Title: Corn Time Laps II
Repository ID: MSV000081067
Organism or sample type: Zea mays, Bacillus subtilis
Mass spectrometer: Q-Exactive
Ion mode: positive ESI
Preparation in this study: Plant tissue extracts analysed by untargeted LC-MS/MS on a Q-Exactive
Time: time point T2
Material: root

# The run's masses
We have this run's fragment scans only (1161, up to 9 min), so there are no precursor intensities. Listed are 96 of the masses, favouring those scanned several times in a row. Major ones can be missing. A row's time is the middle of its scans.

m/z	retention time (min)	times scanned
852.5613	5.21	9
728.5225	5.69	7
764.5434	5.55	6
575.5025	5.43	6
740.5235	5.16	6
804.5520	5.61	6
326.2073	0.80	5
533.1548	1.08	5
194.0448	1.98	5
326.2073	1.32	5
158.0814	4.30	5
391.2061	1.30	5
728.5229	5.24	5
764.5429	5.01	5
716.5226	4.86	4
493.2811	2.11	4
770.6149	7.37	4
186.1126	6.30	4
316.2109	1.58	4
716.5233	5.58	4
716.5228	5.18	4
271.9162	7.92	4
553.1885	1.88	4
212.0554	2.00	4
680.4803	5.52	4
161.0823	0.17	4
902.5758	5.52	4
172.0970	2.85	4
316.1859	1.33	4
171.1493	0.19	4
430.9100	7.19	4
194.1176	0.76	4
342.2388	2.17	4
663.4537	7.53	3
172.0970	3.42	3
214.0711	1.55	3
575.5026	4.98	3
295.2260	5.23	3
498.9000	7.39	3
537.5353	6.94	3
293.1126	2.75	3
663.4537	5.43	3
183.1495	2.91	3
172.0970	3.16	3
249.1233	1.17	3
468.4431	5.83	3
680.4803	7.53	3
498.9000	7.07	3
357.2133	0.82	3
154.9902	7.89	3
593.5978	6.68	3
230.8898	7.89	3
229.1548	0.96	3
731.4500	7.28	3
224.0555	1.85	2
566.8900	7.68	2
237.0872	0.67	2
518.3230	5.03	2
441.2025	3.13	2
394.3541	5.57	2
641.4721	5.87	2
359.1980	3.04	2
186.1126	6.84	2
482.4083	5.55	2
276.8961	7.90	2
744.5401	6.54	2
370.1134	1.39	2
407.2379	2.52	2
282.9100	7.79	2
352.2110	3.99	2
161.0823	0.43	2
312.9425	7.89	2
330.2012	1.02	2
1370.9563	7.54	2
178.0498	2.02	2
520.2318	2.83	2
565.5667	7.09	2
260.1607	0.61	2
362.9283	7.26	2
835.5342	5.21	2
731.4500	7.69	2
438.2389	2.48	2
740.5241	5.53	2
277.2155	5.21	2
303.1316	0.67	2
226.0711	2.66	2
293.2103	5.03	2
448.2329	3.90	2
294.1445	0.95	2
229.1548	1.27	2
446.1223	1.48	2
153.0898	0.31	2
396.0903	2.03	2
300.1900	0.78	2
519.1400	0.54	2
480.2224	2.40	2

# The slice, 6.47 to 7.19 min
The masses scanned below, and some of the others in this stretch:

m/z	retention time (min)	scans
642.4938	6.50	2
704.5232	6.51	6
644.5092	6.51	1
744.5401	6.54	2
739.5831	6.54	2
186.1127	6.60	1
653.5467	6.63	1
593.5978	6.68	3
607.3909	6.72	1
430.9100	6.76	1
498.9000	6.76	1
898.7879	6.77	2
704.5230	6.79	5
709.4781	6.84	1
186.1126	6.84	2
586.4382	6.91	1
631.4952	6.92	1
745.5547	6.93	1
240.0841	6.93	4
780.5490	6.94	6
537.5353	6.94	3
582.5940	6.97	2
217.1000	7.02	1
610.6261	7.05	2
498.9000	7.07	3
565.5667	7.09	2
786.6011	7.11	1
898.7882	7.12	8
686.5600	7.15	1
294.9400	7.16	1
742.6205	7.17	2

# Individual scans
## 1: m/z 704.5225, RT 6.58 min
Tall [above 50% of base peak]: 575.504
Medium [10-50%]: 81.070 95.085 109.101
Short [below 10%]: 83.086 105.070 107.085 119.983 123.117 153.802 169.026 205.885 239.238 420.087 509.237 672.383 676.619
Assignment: Ion formula C38H75NO8P+; adduct and structure open. Likely class: Glycerophospholipids.

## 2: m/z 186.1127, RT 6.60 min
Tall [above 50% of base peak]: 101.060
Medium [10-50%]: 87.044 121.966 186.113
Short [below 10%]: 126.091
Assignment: Ion formula C9H16NO3+; adduct and structure open.

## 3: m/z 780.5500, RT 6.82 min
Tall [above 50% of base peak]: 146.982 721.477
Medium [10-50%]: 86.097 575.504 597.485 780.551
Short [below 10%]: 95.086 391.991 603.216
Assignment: Assigned ions: 721.477 C39H71NaO8P+, 146.982 C2H5NaO4P+, 95.086 C7H11+, 86.097 C5H12N+. Likely formula C42H80NO8P ([M+Na]+, ion C42H80NNaO8P+). Likely class: Glycerophospholipids.

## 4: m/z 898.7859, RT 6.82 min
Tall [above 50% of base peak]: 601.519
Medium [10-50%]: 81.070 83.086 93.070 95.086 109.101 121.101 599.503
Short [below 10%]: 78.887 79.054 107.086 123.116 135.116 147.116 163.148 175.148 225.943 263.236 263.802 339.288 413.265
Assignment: Lipid: TG 54:5 (C57H100O6, [M+NH4]+).

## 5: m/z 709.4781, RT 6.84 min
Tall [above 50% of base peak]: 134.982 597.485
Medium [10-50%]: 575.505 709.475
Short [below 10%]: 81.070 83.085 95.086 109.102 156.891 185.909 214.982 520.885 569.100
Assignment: Likely formula C38H71O8P ([M+Na]+, ion C38H71NaO8P+). Likely class: Glycerophospholipids.

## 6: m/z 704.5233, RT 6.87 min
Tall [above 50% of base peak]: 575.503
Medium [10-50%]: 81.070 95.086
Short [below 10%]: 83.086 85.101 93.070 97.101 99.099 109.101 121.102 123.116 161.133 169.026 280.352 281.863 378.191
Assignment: Ion formula C38H75NO8P+; adduct and structure open. Likely class: Glycerophospholipids.

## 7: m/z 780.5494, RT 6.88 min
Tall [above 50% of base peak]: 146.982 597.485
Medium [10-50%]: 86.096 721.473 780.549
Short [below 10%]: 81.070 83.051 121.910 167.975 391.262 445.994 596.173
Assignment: Likely formula C42H80NO8P ([M+Na]+, ion C42H80NNaO8P+). Likely class: Glycerophospholipids.

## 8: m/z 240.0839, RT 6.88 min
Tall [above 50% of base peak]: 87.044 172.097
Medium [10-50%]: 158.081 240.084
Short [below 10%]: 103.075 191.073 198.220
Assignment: Likely formula C9H15NO5 ([M+Na]+, ion C9H15NNaO5+). Likely class: Carboxylic acids and derivatives. This ion alone may not settle the call.

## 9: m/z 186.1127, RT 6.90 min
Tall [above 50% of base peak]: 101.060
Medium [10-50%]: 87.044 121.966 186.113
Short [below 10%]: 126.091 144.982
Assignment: Ion formula C9H16NO3+; adduct and structure open.

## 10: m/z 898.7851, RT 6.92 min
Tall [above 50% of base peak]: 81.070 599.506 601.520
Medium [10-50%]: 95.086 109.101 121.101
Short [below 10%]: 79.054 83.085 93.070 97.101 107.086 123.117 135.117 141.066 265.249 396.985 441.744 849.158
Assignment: Fragments: 601.520 C39H69O4+, 599.506 C39H67O4+, 121.101 C9H13+, 109.101 C8H13+, 95.086 C7H11+, 81.070 C6H9+. Lipid: TG 54:5 (C57H100O6, [M+NH4]+).

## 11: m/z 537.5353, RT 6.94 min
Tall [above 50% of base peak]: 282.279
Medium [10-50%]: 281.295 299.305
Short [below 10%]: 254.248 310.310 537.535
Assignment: Peaks explained: 299.305 C18H39N2O+, 282.279 C18H36NO+, 281.295 C18H37N2+. Ion formula C34H69N2O2+; adduct and structure open. Likely class: Fatty Acyls.

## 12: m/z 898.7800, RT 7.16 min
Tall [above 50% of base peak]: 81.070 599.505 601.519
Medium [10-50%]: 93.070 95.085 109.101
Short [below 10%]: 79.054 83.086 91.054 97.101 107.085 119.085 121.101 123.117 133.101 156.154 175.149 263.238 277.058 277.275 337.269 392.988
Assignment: Likely formula C57H100O6 ([M+NH4]+, ion C57H104NO6+). Likely class: Glycerolipids.

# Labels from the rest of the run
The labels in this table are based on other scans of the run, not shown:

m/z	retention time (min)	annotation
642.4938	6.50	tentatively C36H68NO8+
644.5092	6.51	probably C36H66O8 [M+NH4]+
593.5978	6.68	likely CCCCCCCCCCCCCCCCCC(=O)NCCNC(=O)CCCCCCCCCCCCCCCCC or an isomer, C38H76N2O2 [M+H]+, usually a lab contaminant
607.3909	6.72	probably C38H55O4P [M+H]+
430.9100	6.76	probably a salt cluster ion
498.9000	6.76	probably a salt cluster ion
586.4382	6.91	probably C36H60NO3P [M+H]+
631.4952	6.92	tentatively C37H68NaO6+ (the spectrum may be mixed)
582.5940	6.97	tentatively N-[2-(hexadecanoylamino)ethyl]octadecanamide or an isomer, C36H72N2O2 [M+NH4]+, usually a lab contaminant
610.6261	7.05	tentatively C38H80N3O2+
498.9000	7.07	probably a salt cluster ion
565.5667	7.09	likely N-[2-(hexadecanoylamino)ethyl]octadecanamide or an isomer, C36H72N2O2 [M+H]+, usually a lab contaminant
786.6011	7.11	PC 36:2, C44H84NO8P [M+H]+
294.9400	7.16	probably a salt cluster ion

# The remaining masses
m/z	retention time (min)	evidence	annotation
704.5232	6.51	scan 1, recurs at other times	C38H75NO8P+ (perhaps background, or a peak's tail)
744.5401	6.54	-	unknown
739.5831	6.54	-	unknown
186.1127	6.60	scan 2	C9H16NO3+
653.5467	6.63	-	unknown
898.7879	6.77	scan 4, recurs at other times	TG 54:5, C57H100O6 [M+NH4]+ (perhaps background, or a peak's tail)
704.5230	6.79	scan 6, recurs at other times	C38H75NO8P+ (perhaps background, or a peak's tail)
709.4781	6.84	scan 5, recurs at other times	probably C38H71O8P [M+Na]+ (perhaps background, or a peak's tail)
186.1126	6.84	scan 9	C9H16NO3+
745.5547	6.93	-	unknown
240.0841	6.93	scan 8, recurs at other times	probably C9H15NO5 [M+Na]+ (perhaps background, or a peak's tail)
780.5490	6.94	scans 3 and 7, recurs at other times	probably C42H80NO8P [M+Na]+ (perhaps background, or a peak's tail)
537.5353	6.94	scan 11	C34H69N2O2+
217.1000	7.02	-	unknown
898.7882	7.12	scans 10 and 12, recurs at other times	TG 54:5, C57H100O6 [M+NH4]+ (perhaps background, or a peak's tail)
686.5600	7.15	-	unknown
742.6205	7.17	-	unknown